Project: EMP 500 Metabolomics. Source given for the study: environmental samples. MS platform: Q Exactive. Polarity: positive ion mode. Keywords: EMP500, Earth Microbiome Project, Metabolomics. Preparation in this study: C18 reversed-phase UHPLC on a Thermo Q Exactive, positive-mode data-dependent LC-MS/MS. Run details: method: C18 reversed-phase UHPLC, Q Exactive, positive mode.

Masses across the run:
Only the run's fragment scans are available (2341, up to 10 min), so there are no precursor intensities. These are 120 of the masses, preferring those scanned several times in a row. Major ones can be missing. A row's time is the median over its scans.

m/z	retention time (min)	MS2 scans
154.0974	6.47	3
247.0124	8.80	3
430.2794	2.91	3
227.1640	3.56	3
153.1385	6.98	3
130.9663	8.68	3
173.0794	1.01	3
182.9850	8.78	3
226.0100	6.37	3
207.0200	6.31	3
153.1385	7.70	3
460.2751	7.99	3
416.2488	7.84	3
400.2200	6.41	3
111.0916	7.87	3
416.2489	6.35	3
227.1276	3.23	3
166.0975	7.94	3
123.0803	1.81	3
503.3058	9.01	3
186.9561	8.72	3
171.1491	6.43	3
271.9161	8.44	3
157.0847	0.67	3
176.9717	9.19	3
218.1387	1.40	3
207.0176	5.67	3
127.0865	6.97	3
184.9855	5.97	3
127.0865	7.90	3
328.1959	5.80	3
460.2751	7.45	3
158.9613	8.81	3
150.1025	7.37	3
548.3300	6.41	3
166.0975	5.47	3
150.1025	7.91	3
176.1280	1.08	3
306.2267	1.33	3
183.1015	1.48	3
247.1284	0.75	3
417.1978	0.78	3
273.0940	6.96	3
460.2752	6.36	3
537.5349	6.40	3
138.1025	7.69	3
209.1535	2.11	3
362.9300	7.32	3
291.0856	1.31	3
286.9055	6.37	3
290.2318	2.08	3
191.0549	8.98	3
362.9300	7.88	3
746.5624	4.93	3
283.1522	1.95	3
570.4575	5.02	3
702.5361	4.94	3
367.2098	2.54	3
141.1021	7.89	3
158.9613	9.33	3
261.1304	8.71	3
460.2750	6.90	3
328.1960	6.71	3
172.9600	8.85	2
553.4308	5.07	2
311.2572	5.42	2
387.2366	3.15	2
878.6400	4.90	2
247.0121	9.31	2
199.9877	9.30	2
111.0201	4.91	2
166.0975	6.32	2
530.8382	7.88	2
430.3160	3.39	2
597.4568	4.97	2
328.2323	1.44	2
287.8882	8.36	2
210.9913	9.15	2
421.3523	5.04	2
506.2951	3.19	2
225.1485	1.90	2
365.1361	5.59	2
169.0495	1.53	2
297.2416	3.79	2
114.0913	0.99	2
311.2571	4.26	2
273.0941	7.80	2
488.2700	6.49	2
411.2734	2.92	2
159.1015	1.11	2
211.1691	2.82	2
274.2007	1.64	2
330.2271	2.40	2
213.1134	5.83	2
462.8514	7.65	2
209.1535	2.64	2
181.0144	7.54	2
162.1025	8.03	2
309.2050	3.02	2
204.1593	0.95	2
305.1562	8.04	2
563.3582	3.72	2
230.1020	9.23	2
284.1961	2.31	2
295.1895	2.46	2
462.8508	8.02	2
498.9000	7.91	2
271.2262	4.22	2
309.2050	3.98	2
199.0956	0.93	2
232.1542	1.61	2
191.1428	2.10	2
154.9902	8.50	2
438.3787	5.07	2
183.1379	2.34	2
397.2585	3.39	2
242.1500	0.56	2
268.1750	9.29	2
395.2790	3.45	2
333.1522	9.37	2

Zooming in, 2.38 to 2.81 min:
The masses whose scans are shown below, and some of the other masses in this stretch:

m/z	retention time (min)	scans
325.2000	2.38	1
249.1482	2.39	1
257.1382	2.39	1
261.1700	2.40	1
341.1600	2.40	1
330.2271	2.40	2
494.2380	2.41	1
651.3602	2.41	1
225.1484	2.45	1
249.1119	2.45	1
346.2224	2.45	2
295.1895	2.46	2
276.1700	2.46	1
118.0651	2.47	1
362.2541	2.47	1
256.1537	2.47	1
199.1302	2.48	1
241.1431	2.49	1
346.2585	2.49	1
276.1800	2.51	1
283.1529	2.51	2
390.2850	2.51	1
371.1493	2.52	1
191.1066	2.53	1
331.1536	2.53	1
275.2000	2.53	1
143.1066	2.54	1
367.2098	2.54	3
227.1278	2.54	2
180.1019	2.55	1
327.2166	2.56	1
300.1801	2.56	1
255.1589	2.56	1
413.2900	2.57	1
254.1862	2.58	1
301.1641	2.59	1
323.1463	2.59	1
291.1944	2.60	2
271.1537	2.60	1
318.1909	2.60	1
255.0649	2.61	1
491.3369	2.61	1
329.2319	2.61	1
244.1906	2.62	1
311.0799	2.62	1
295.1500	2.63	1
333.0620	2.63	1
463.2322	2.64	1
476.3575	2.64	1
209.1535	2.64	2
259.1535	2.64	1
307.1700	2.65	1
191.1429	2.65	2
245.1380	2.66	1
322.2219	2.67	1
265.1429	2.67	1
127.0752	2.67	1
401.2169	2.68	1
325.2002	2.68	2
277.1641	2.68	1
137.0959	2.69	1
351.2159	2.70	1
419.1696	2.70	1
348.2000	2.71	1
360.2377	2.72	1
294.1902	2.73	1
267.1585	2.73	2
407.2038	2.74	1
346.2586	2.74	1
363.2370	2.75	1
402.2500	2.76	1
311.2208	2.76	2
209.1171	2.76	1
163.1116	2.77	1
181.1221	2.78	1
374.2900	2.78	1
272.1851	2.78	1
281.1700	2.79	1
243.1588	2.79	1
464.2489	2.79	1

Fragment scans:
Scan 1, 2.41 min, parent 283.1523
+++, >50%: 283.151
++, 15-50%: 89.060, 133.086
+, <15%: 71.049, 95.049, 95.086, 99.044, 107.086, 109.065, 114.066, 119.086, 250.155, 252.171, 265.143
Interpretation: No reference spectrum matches. No formula scored well. Mass differences fit H2O to 265.143. Low-mass fragments fit 133.086 C6H13O3+, 119.086 C9H11+, 109.065 C7H9O+, 107.086 C8H11+, 99.044 C5H7O2+, 95.086 C7H11+, 95.049 C6H7O+, 89.060 C4H9O2+, 71.049 C4H7O+. Commonly read as 133.086 (polyethylene glycol unit), 89.060 (polyethylene glycol unit), though other structures fit.

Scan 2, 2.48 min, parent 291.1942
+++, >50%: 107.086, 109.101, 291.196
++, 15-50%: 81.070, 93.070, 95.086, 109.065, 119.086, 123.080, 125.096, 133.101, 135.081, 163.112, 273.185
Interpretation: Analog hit: FA 18:3;O2 | [M+H-H2O]+ | delta -2.0157 | -H2. Ion formula C18H27O3+. Treat the relationship as a lead only.
Assigned peaks: 81.070 C6H9+; 93.070 C7H9+; 95.086 C7H11+; 107.086 C8H11+; 109.065 C7H9O+; 109.101 C8H13+; 119.086 C9H11+; 123.080 C8H11O+; 125.096 C8H13O+; 133.101 C10H13+; 135.081 C9H11O+; 163.112 C11H15O+; 273.185 C18H25O2+; 291.196 precursor

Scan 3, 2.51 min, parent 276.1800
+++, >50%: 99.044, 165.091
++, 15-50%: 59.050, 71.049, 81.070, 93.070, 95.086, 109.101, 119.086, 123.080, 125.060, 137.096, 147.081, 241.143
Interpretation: C13H26NO5+; most likely C13H22O5 as [M+NH4]+. No structure assigned.
Assigned peaks: 59.050 C3H7O+; 71.049 C4H7O+; 81.070 C6H9+; 93.070 C7H9+; 95.086 C7H11+; 99.044 C5H7O2+; 109.101 C8H13+; 119.086 C9H11+; 123.080 C8H11O+; 125.060 C7H9O2+; 137.096 C9H13O+; 147.081 C10H11O+; 165.091 C10H13O2+; 241.143 C13H21O4+

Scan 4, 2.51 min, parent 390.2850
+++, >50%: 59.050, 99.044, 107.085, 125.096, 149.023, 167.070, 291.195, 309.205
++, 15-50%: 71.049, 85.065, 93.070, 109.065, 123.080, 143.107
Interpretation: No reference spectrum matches. Ranked ion formulas (unconfirmed): C20H40NO6+ 0.84. Assuming C20H40NO6+: fragments: 309.205 C18H29O4+, 291.195 C18H27O3+, 167.070 C9H11O3+, 149.023 C8H5O3+, 143.107 C8H15O2+, 125.096 C8H13O+, 123.080 C8H11O+, 109.065 C7H9O+, 107.085 C8H11+, 99.044 C5H7O2+, 93.070 C7H9+, 85.065 C5H9O+, 71.049 C4H7O+, 59.050 C3H7O+.

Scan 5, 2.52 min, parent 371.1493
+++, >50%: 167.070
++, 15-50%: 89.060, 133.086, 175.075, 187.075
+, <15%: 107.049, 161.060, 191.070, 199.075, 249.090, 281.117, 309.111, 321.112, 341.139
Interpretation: C21H23O6+; most likely C21H22O6 as [M+H]+. No structure assigned.
Assigned peaks: 107.049 C7H7O+; 161.060 C10H9O2+; 167.070 C9H11O3+; 175.075 C11H11O2+; 187.075 C12H11O2+; 191.070 C11H11O3+; 199.075 C13H11O2+; 249.090 C17H13O2+; 281.117 C18H17O3+; 309.111 C19H17O4+; 321.112 C20H17O4+; 341.139 C20H21O5+

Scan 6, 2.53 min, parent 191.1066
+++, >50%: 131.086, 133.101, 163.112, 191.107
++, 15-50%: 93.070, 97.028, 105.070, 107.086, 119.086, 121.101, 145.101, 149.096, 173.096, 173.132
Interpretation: Ion formula C12H15O2+; adduct and structure open.
Assigned peaks: 93.070 C7H9+; 97.028 C5H5O2+; 105.070 C8H9+; 107.086 C8H11+; 119.086 C9H11+; 121.101 C9H13+; 131.086 C10H11+; 133.101 C10H13+; 145.101 C11H13+; 149.096 C10H13O+; 163.112 C11H15O+; 173.096 C12H13O+; 191.107 precursor

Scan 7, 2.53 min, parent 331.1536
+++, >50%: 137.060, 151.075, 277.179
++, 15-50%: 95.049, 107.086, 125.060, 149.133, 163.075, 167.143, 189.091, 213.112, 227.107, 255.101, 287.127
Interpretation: Ion formula C19H23O5+; adduct and structure open.
Assigned peaks: 95.049 C6H7O+; 107.086 C8H11+; 125.060 C7H9O2+; 137.060 C8H9O2+; 149.133 C11H17+; 151.075 C9H11O2+; 163.075 C10H11O2+; 167.143 C11H19O+; 189.091 C12H13O2+; 213.112 C11H17O4+; 227.107 C15H15O2+; 255.101 C16H15O3+; 287.127 C17H19O4+

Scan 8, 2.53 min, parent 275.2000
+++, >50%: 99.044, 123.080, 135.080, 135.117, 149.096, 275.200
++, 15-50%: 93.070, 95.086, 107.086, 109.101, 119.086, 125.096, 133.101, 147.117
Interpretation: Ion formula C18H27O2+; adduct and structure open.
Assigned peaks: 93.070 C7H9+; 95.086 C7H11+; 99.044 C5H7O2+; 107.086 C8H11+; 109.101 C8H13+; 119.086 C9H11+; 123.080 C8H11O+; 125.096 C8H13O+; 133.101 C10H13+; 135.080 C9H11O+; 135.117 C10H15+; 147.117 C11H15+; 149.096 C10H13O+; 275.200 precursor

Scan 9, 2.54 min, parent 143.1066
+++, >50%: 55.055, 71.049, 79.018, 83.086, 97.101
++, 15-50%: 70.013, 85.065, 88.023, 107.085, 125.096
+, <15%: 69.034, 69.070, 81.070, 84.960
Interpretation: C8H15O2+; most likely C8H14O2 as [M+H]+. No structure assigned.
Assigned peaks: 55.055 C4H7+; 69.034 C4H5O+; 69.070 C5H9+; 71.049 C4H7O+; 81.070 C6H9+; 83.086 C6H11+; 85.065 C5H9O+; 97.101 C7H13+; 107.085 C8H11+; 125.096 C8H13O+

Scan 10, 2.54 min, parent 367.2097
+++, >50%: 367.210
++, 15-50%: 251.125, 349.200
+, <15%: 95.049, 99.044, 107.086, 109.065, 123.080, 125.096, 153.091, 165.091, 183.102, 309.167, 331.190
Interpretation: C18H32NaO6+; most likely C18H32O6 as [M+Na]+. No structure assigned. This ion alone may not settle the call.
Assigned peaks: 95.049 C6H7O+; 99.044 C5H7O2+; 107.086 C8H11+; 109.065 C7H9O+; 123.080 C8H11O+; 125.096 C8H13O+; 153.091 C9H13O2+; 165.091 C10H13O2+; 183.102 C10H15O3+; 251.125 C12H20NaO4+; 309.167 C15H26NaO5+; 349.200 C18H30NaO5+; 367.210 precursor

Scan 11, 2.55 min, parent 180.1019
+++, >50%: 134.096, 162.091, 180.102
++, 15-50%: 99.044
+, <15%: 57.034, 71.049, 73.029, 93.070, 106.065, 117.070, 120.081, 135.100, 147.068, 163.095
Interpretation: C10H14NO2+; most likely C10H13NO2 as [M+H]+. No structure assigned.
Assigned peaks: 73.029 C3H5O2+; 99.044 C5H7O2+; 120.081 C8H10N+; 134.096 C9H12N+; 162.091 C10H12NO+; 180.102 precursor

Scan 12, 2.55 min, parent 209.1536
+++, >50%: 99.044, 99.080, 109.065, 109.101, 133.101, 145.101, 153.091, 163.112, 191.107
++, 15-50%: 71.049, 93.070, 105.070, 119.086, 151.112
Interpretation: C13H21O2+; most likely C13H20O2 as [M+H]+. No structure assigned.
Assigned peaks: 71.049 C4H7O+; 93.070 C7H9+; 99.044 C5H7O2+; 99.080 C6H11O+; 105.070 C8H9+; 109.065 C7H9O+; 109.101 C8H13+; 119.086 C9H11+; 133.101 C10H13+; 145.101 C11H13+; 151.112 C10H15O+; 153.091 C9H13O2+; 163.112 C11H15O+

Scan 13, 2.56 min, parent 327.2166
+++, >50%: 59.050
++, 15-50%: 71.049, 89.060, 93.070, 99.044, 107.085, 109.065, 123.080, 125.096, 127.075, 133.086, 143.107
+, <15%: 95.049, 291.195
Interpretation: C18H31O5+; most likely C18H30O5 as [M+H]+. No structure assigned.
Assigned peaks: 59.050 C3H7O+; 71.049 C4H7O+; 93.070 C7H9+; 95.049 C6H7O+; 99.044 C5H7O2+; 107.085 C8H11+; 109.065 C7H9O+; 123.080 C8H11O+; 125.096 C8H13O+; 127.075 C7H11O2+; 143.107 C8H15O2+; 291.195 C18H27O3+

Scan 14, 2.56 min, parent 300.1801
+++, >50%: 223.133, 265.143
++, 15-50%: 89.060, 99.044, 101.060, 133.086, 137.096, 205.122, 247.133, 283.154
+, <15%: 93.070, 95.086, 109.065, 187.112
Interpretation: C15H26NO5+; most likely C15H22O5 as [M+NH4]+. No structure assigned.
Assigned peaks: 89.060 C4H9O2+; 93.070 C7H9+; 95.086 C7H11+; 99.044 C5H7O2+; 101.060 C5H9O2+; 109.065 C7H9O+; 133.086 C6H13O3+; 137.096 C9H13O+; 187.112 C13H15O+; 205.122 C13H17O2+; 223.133 C13H19O3+; 247.133 C15H19O3+; 265.143 C15H21O4+; 283.154 C15H23O5+

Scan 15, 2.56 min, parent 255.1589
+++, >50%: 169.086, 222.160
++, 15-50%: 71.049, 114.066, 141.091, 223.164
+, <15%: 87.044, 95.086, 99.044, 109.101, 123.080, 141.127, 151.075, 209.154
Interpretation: Best ion formula, uncertain: C14H23O4+.
Candidates for C14H22O4 [M+H]+, with the chance of each: merulin A, CC1(C)CCC(=O)C2(C)OOC3CC12CCC3O, p=0.14; C=C1C(=O)OC(CCCCCCCC)C1C(=O)O, p=0.03; 3,3-dimethyl-1,5-dioxacyclotetradec-9-ene-6,13-dione, CC1(C)COCC(=O)CCC=CCCC(=O)OC1, p=0.03; none of these, p=0.80
Assigned peaks: 71.049 C4H7O+; 87.044 C4H7O2+; 95.086 C7H11+; 99.044 C5H7O2+; 109.101 C8H13+; 123.080 C8H11O+; 141.091 C8H13O2+; 141.127 C9H17O+; 151.075 C9H11O2+; 169.086 C9H13O3+; 209.154 C13H21O2+

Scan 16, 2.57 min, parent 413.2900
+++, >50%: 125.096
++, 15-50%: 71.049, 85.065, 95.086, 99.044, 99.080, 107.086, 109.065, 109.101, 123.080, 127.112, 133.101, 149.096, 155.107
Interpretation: Best ion formula, uncertain: C23H41O6+.
Assigned peaks: 71.049 C4H7O+; 85.065 C5H9O+; 95.086 C7H11+; 99.044 C5H7O2+; 99.080 C6H11O+; 107.086 C8H11+; 109.065 C7H9O+; 109.101 C8H13+; 123.080 C8H11O+; 125.096 C8H13O+; 127.112 C8H15O+; 133.101 C10H13+; 149.096 C10H13O+; 155.107 C9H15O2+

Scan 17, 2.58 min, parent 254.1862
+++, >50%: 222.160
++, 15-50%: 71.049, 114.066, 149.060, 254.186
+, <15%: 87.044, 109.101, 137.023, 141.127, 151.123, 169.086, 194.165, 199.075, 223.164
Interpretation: Best ion formula, uncertain: C13H24N3O2+.
Assigned peaks: 71.049 C4H7O+; 87.044 C4H7O2+; 109.101 C8H13+; 114.066 C4H8N3O+; 141.127 C9H17O+; 151.123 C9H15N2+; 194.165 C11H20N3+; 222.160 C12H20N3O+; 254.186 precursor

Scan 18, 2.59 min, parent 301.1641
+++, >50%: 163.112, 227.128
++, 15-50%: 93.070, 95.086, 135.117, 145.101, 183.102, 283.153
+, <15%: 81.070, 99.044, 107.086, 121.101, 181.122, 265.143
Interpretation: Best ion formula, uncertain: C15H25O6+. This ion alone may not settle the call.
Assigned peaks: 81.070 C6H9+; 93.070 C7H9+; 95.086 C7H11+; 99.044 C5H7O2+; 107.086 C8H11+; 121.101 C9H13+; 135.117 C10H15+; 145.101 C11H13+; 163.112 C11H15O+; 181.122 C11H17O2+; 183.102 C10H15O3+; 227.128 C12H19O4+; 265.143 C15H21O4+; 283.153 C15H23O5+

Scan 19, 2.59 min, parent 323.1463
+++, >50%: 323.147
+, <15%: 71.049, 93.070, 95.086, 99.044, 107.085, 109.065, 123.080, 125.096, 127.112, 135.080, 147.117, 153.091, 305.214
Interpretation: Best ion formula, uncertain: C15H24NaO6+. This ion alone may not settle the call.
Assigned peaks: 71.049 C4H7O+; 93.070 C7H9+; 95.086 C7H11+; 99.044 C5H7O2+; 107.085 C8H11+; 109.065 C7H9O+; 123.080 C8H11O+; 125.096 C8H13O+; 127.112 C8H15O+; 135.080 C9H11O+; 147.117 C11H15+; 153.091 C9H13O2+; 323.147 precursor

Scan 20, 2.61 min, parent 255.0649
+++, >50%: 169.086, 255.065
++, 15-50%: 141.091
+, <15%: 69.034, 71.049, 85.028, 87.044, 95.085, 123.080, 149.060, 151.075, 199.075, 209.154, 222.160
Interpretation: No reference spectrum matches. No formula scored well. Low-mass fragments fit 85.028 C4H5O2+, 71.049 C4H7O+.

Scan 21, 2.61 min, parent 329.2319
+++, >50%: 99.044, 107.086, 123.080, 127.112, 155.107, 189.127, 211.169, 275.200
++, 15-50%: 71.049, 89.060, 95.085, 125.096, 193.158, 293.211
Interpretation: C18H33O5+; most likely C18H32O5 as [M+H]+. No structure assigned.
Assigned peaks: 71.049 C4H7O+; 95.085 C7H11+; 99.044 C5H7O2+; 107.086 C8H11+; 123.080 C8H11O+; 125.096 C8H13O+; 127.112 C8H15O+; 155.107 C9H15O2+; 193.158 C13H21O+; 211.169 C13H23O2+; 275.200 C18H27O2+; 293.211 C18H29O3+

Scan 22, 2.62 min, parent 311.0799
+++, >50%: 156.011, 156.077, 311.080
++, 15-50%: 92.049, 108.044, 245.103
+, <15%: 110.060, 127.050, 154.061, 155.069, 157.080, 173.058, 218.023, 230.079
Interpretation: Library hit: Sulfadimethoxine; C12H14N4O4S; [M+H]+; COc1cc(NS(=O)(=O)c2ccc(N)cc2)nc(OC)n1. The spectrum does not separate it from Sulfadoxine (COc1ncnc(NS(=O)(=O)c2ccc(N)cc2)c1OC).
Assigned peaks: 92.049 C6H6N+; 108.044 C6H6NO+; 110.060 C6H8NO+; 127.050 C5H7N2O2+; 154.061 C6H8N3O2+; 156.011 C6H6NO2S+; 156.077 C6H10N3O2+; 218.023 C6H8N3O4S+; 245.103 C12H13N4O2+; 311.080 precursor

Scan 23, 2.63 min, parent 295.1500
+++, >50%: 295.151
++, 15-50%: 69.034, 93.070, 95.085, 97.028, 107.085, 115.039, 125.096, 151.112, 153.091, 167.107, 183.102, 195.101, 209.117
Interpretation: Best ion formula, uncertain: C14H24NaO5+. This ion alone may not settle the call.
Assigned peaks: 69.034 C4H5O+; 93.070 C7H9+; 95.085 C7H11+; 97.028 C5H5O2+; 107.085 C8H11+; 115.039 C5H7O3+; 125.096 C8H13O+; 151.112 C10H15O+; 153.091 C9H13O2+; 167.107 C10H15O2+; 183.102 C10H15O3+; 195.101 C11H15O3+; 209.117 C12H17O3+; 295.151 precursor

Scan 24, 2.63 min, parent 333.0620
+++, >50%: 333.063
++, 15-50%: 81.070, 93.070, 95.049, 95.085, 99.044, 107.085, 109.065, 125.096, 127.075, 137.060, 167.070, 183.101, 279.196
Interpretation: Comes out with scan 22, and together they fit one molecule, C12H14N4O4S, as [M+H]+ there and [M+Na]+ here. Likely Sulfadimethoxine, COc1cc(NS(=O)(=O)c2ccc(N)cc2)nc(OC)n1 or a close isomer (C12H14N4O4S, [M+Na]+). This ion alone may not settle the call.
Assigned peaks: 81.070 C6H9+; 93.070 C7H9+; 95.049 C6H7O+; 95.085 C7H11+; 99.044 C5H7O2+; 107.085 C8H11+; 109.065 C7H9O+; 125.096 C8H13O+; 127.075 C7H11O2+; 137.060 C8H9O2+; 167.070 C9H11O3+; 183.101 C11H14NNa+•; 333.063 precursor

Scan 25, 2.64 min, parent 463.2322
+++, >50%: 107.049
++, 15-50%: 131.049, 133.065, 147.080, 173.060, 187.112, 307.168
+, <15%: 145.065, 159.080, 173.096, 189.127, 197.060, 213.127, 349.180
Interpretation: [M+H]+ of 2-[1,7-bis(4-hydroxyphenyl)heptan-3-yloxy]-6-(hydroxymethyl)oxane-3,4,5-triol (C25H34O8); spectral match. OCC1OC(OC(CCCCc2ccc(O)cc2)CCc2ccc(O)cc2)C(O)C(O)C1O A positional isomer or stereoisomer could give the same spectrum.
Assigned peaks: 107.049 C7H7O+; 131.049 C9H7O+; 133.065 C9H9O+; 145.065 C10H9O+; 147.080 C10H11O+; 159.080 C11H11O+; 173.060 C11H9O2+; 173.096 C12H13O+; 187.112 C13H15O+; 189.127 C13H17O+; 197.060 C13H9O2+; 213.127 C15H17O+; 349.180 C23H25O3+

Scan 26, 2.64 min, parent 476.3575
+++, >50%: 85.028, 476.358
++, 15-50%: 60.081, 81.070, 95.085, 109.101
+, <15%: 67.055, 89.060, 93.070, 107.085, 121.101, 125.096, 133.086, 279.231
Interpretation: Tentatively the lipid CAR 18:0;O3 (C25H49NO7, [M+H]+).
Assigned peaks: 60.081 C3H10N+; 67.055 C5H7+; 81.070 C6H9+; 85.028 C4H5O2+; 93.070 C7H9+; 95.085 C7H11+; 107.085 C8H11+; 109.101 C8H13+; 121.101 C9H13+; 125.096 C8H13O+; 476.358 precursor

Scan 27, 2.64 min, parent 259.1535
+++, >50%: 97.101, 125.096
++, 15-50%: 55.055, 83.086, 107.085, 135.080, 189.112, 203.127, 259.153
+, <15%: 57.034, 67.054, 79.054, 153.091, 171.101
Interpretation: C13H23O5+; most likely C13H22O5 as [M+H]+. No structure assigned.
Candidates for C13H22O5 [M+H]+, with the chance of each: COC(=O)CCCCCCCC(=O)OCC1CO1 (in silico), p=0.05; 9-[(3-methyloxiran-2-yl)methoxy]-9-oxononanoic acid, CC1OC1COC(=O)CCCCCCCC(=O)O, p=0.04; 10-(oxiran-2-ylmethoxy)-10-oxodecanoic acid, O=C(O)CCCCCCCCC(=O)OCC1CO1, p=0.03; none of these, p=0.88
Assigned peaks: 55.055 C4H7+; 57.034 C3H5O+; 67.054 C5H7+; 79.054 C6H7+; 83.086 C6H11+; 97.101 C7H13+; 107.085 C8H11+; 125.096 C8H13O+; 135.080 C9H11O+; 153.091 C9H13O2+; 171.101 C9H15O3+; 189.112 C9H17O4+; 203.127 C10H19O4+; 259.153 precursor

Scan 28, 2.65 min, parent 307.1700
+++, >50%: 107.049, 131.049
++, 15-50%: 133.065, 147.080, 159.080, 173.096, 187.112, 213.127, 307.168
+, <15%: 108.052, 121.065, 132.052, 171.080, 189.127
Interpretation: Ion formula C21H23O2+; adduct and structure open.
Assigned peaks: 107.049 C7H7O+; 121.065 C8H9O+; 131.049 C9H7O+; 133.065 C9H9O+; 147.080 C10H11O+; 159.080 C11H11O+; 173.096 C12H13O+; 187.112 C13H15O+; 189.127 C13H17O+; 213.127 C15H17O+; 307.168 precursor

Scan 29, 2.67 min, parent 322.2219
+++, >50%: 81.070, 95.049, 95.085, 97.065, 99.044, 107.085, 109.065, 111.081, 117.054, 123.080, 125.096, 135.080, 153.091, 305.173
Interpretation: Best ion formula, uncertain: C15H32NO6+.
Assigned peaks: 81.070 C6H9+; 95.049 C6H7O+; 95.085 C7H11+; 97.065 C6H9O+; 99.044 C5H7O2+; 107.085 C8H11+; 109.065 C7H9O+; 111.081 C7H11O+; 117.054 C5H9O3+; 123.080 C8H11O+; 125.096 C8H13O+; 135.080 C9H11O+; 153.091 C9H13O2+

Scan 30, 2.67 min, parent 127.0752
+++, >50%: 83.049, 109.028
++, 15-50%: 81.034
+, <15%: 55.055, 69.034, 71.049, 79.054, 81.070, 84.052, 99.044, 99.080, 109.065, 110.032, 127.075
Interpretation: Ion formula C7H11O2+; adduct and structure open.
Candidates for C7H10O2 [M+H]+, with the chance of each: 2-(Ethoxymethyl)furan, CCOCc1ccco1, p=0.36; 2-(3,4-dihydro-2H-pyran-4-yl)acetaldehyde, O=CCC1C=COCC1, p=0.04; none of these, p=0.60
Assigned peaks: 69.034 C4H5O+; 81.034 C5H5O+; 81.070 C6H9+; 83.049 C5H7O+; 127.075 precursor

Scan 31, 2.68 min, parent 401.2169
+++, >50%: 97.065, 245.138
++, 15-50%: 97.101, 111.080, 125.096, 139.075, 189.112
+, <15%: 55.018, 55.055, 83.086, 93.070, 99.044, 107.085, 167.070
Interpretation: Best ion formula, uncertain: C20H33O8+. The call may need more than this one scan.
Assigned peaks: 55.018 C3H3O+; 55.055 C4H7+; 83.086 C6H11+; 93.070 C7H9+; 97.065 C6H9O+; 97.101 C7H13+; 99.044 C5H7O2+; 107.085 C8H11+; 111.080 C7H11O+; 125.096 C8H13O+; 139.075 C8H11O2+; 167.070 C9H11O3+; 189.112 C9H17O4+; 245.138 C12H21O5+

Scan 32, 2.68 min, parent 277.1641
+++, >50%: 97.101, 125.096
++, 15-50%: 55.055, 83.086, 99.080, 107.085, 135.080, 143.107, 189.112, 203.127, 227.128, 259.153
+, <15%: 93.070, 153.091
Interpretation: C13H25O6+; most likely C13H24O6 as [M+H]+. No structure assigned.
Candidates for C13H24O6 [M+H]+, with the chance of each: 9-O-(2,3-dihydroxypropyl) 1-O-methyl nonanedioate, COC(=O)CCCCCCCC(=O)OCC(O)CO (in silico), p=0.14; none of these, p=0.86
Assigned peaks: 55.055 C4H7+; 83.086 C6H11+; 93.070 C7H9+; 97.101 C7H13+; 99.080 C6H11O+; 107.085 C8H11+; 125.096 C8H13O+; 135.080 C9H11O+; 143.107 C8H15O2+; 189.112 C9H17O4+; 203.127 C10H19O4+; 227.128 C12H19O4+; 259.153 C13H23O5+

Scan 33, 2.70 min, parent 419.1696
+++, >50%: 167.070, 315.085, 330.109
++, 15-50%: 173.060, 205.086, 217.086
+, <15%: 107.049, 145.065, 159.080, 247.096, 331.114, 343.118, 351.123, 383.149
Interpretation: Tentatively syringaresinol, COc1cc(C2OCC3C(c4cc(OC)c(O)c(OC)c4)OCC23)cc(OC)c1O (C22H26O8, [M+H]+).
Candidates for C22H26O8 [M+H]+, with the chance of each: syringaresinol, COc1cc(C2OCC3C(c4cc(OC)c(O)c(OC)c4)OCC23)cc(OC)c1O, p=0.66; none of these, p=0.34
Assigned peaks: 107.049 C7H7O+; 145.065 C10H9O+; 159.080 C11H11O+; 167.070 C9H11O3+; 173.060 C11H9O2+; 205.086 C12H13O3+; 217.086 C13H13O3+; 247.096 C14H15O4+; 315.085 C17H15O6+; 330.109 C18H18O6+•; 343.118 C19H19O6+; 351.123 C21H19O5+; 383.149 C22H23O6+

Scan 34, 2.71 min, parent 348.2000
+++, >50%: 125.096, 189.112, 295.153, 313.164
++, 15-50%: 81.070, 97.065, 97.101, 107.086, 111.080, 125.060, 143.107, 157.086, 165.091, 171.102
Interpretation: Best ion formula, uncertain: C16H30NO7+.
Assigned peaks: 81.070 C6H9+; 97.065 C6H9O+; 97.101 C7H13+; 107.086 C8H11+; 111.080 C7H11O+; 125.060 C7H9O2+; 125.096 C8H13O+; 143.107 C8H15O2+; 157.086 C8H13O3+; 165.091 C10H13O2+; 171.102 C9H15O3+; 189.112 C9H17O4+; 295.153 C16H23O5+; 313.164 C16H25O6+

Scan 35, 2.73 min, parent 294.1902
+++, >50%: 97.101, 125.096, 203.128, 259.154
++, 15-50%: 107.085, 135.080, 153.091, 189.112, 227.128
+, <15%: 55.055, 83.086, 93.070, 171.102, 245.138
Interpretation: Appears at about the same time as scan 32, and the two masses fit one molecule, C13H24O6, as [M+H]+ there and [M+NH4]+ here. Probably MG 10:1;O2, C13H24O6, as [M+NH4]+.
Assigned peaks: 55.055 C4H7+; 83.086 C6H11+; 93.070 C7H9+; 97.101 C7H13+; 107.085 C8H11+; 125.096 C8H13O+; 135.080 C9H11O+; 153.091 C9H13O2+; 189.112 C9H17O4+; 203.128 C10H19O4+; 227.128 C12H19O4+; 245.138 C12H21O5+; 259.154 C13H23O5+

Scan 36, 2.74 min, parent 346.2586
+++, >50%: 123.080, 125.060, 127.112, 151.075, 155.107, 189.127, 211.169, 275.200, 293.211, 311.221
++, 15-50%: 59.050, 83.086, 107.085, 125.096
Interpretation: C18H36NO5+; most likely C18H32O5 as [M+NH4]+. No structure assigned.
Assigned peaks: 59.050 C3H7O+; 83.086 C6H11+; 107.085 C8H11+; 123.080 C8H11O+; 125.060 C7H9O2+; 125.096 C8H13O+; 127.112 C8H15O+; 151.075 C9H11O2+; 155.107 C9H15O2+; 189.127 C13H17O+; 211.169 C13H23O2+; 275.200 C18H27O2+; 293.211 C18H29O3+; 311.221 C18H31O4+

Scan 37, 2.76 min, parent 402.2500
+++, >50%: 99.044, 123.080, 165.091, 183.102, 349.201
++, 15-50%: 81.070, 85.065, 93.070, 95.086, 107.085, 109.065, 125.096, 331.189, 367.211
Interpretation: C20H36NO7+; most likely C20H32O7 as [M+NH4]+. No structure assigned.
Assigned peaks: 81.070 C6H9+; 85.065 C5H9O+; 93.070 C7H9+; 95.086 C7H11+; 99.044 C5H7O2+; 107.085 C8H11+; 109.065 C7H9O+; 123.080 C8H11O+; 125.096 C8H13O+; 165.091 C10H13O2+; 183.102 C10H15O3+; 331.189 C20H27O4+; 349.201 C20H29O5+; 367.211 C20H31O6+

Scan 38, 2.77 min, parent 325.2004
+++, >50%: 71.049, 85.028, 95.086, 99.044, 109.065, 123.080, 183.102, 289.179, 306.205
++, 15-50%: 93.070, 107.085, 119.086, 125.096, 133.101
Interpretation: C18H29O5+; most likely C18H28O5 as [M+H]+. No structure assigned.
Assigned peaks: 71.049 C4H7O+; 85.028 C4H5O2+; 93.070 C7H9+; 95.086 C7H11+; 99.044 C5H7O2+; 107.085 C8H11+; 109.065 C7H9O+; 119.086 C9H11+; 123.080 C8H11O+; 125.096 C8H13O+; 133.101 C10H13+; 183.102 C10H15O3+; 289.179 C18H25O3+

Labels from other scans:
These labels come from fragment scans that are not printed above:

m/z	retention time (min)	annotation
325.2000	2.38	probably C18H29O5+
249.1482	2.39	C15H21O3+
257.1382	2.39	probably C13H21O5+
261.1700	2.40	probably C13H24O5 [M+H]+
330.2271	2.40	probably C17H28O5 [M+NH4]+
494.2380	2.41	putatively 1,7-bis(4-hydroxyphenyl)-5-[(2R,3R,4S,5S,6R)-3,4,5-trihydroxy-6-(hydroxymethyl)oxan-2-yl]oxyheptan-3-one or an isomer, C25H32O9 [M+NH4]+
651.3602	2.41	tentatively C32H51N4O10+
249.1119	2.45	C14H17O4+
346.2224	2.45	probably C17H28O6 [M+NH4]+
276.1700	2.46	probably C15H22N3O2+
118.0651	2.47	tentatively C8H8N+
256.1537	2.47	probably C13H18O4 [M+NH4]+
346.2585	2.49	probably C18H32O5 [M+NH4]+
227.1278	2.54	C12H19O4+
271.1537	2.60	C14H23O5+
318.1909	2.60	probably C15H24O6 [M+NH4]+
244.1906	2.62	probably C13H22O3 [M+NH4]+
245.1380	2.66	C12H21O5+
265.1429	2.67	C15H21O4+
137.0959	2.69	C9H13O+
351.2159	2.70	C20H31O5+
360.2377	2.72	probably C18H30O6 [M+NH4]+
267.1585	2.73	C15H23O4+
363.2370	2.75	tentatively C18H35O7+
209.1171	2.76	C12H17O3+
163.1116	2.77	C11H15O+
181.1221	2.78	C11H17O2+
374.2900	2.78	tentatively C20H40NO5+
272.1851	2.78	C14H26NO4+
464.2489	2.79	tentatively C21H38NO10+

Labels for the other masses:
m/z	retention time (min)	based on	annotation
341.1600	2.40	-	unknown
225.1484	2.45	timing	probably [M+H-2H2O]+ of the molecule that gives 261.1700 (C13H24O5)
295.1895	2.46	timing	probably [M+H-H2O]+ of the molecule that gives 330.2271 (C17H28O5)
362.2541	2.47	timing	probably [M+NH4]+ of the molecule that gives 367.2098 (C18H32O6)
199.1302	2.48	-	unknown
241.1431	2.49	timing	probably [M+H-H2O]+ of the molecule that gives 276.1800 (C13H22O5)
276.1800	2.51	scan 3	probably C13H22O5 [M+NH4]+
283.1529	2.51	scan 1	unknown
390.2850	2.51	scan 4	unknown
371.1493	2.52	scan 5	probably C21H22O6 [M+H]+
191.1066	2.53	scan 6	C12H15O2+
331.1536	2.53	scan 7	C19H23O5+
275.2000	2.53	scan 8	C18H27O2+
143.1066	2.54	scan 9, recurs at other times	probably C8H14O2 [M+H]+ (perhaps background, or a peak's tail)
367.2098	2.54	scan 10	probably C18H32O6 [M+Na]+
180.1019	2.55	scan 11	probably C10H13NO2 [M+H]+
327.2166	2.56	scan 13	probably C18H30O5 [M+H]+
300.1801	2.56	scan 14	probably C15H22O5 [M+NH4]+
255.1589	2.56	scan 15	tentatively C14H23O4+
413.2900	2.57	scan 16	tentatively C23H41O6+
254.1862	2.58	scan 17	tentatively C13H24N3O2+
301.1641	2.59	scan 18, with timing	probably [M+H]+ of the molecule that gives 318.1909 (C15H24O6)
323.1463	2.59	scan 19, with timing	probably [M+Na]+ of the molecule that gives 318.1909 (C15H24O6)
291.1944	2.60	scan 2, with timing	probably [M+H-2H2O]+ of the molecule that gives 327.2166 (C18H30O5)
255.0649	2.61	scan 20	unknown
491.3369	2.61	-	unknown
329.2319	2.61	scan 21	probably C18H32O5 [M+H]+
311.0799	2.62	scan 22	putatively Sulfadimethoxine or an isomer, C12H14N4O4S [M+H]+, often an added standard
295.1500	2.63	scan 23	tentatively C14H24NaO5+
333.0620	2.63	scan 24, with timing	probably [M+Na]+ of the molecule that gives 311.0799 (putatively Sulfadimethoxine or an isomer), often an added standard
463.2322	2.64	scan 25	putatively 2-[1,7-bis(4-hydroxyphenyl)heptan-3-yloxy]-6-(hydroxymethyl)oxane-3,4,5-triol or an isomer, C25H34O8 [M+H]+
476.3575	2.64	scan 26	tentatively CAR 18:0;O3, C25H49NO7 [M+H]+
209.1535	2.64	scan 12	probably C13H20O2 [M+H]+
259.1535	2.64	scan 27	probably C13H22O5 [M+H]+
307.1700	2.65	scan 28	C21H23O2+
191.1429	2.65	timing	probably [M+H-H2O]+ of the molecule that gives 209.1535 (C13H20O2)
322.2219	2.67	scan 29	tentatively C15H32NO6+
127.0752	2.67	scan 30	C7H11O2+
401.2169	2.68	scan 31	tentatively C20H33O8+
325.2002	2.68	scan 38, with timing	probably [M+H-H2O]+ of the molecule that gives 360.2377 (C18H30O6)
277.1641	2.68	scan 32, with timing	probably [M+H]+ of the molecule that gives 294.1902 (likely MG 10:1;O2)
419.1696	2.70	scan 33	tentatively syringaresinol, C22H26O8 [M+H]+
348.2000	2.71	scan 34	tentatively C16H30NO7+
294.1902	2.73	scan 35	likely MG 10:1;O2, C13H24O6 [M+NH4]+
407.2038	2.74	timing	probably [M+Na]+ of the molecule that gives 402.2500 (C20H32O7)
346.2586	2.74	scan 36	probably C18H32O5 [M+NH4]+
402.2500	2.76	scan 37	probably C20H32O7 [M+NH4]+
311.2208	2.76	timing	probably [M+H-H2O]+ of the molecule that gives 346.2586 (C18H32O5)
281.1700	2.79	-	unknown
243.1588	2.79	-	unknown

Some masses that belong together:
- At 2.40 min, 2 masses probably come from one molecule, C13H24O5: 261.1700 [M+H]+ and 225.1484 [M+H-2H2O]+.
- At 2.40 min, 2 masses probably come from one molecule, C17H28O5: 330.2271 [M+NH4]+ and 295.1895 [M+H-H2O]+.
- At 2.51 min, 2 masses probably come from one molecule, C13H22O5: 276.1800 [M+NH4]+ and 241.1431 [M+H-H2O]+.
- At 2.54 min, 2 masses probably come from one molecule, C18H32O6: 367.2098 [M+Na]+ and 362.2541 [M+NH4]+.
- At 2.56 min, 2 masses probably come from one molecule, C18H30O5: 327.2166 [M+H]+ and 291.1944 [M+H-2H2O]+.
- At 2.60 min, 3 masses probably come from one molecule, C15H24O6: 318.1909 [M+NH4]+, 301.1641 [M+H]+ and 323.1463 [M+Na]+.
- At 2.62 min, 2 masses probably come from one molecule, putatively Sulfadimethoxine or an isomer (C12H14N4O4S), often an added standard: 311.0799 [M+H]+ and 333.0620 [M+Na]+.
- At 2.64 min, 2 masses probably come from one molecule, C13H20O2: 209.1535 [M+H]+ and 191.1429 [M+H-H2O]+.
- At 2.72 min, 2 masses probably come from one molecule, C18H30O6: 360.2377 [M+NH4]+ and 325.2002 [M+H-H2O]+.
- At 2.73 min, 2 masses probably come from one molecule, likely MG 10:1;O2 (C13H24O6): 294.1902 [M+NH4]+ and 277.1641 [M+H]+.
- At 2.74 min, 2 masses probably come from one molecule, C18H32O5: 346.2586 [M+NH4]+ and 311.2208 [M+H-H2O]+.
- At 2.76 min, 2 masses probably come from one molecule, C20H32O7: 402.2500 [M+NH4]+ and 407.2038 [M+Na]+.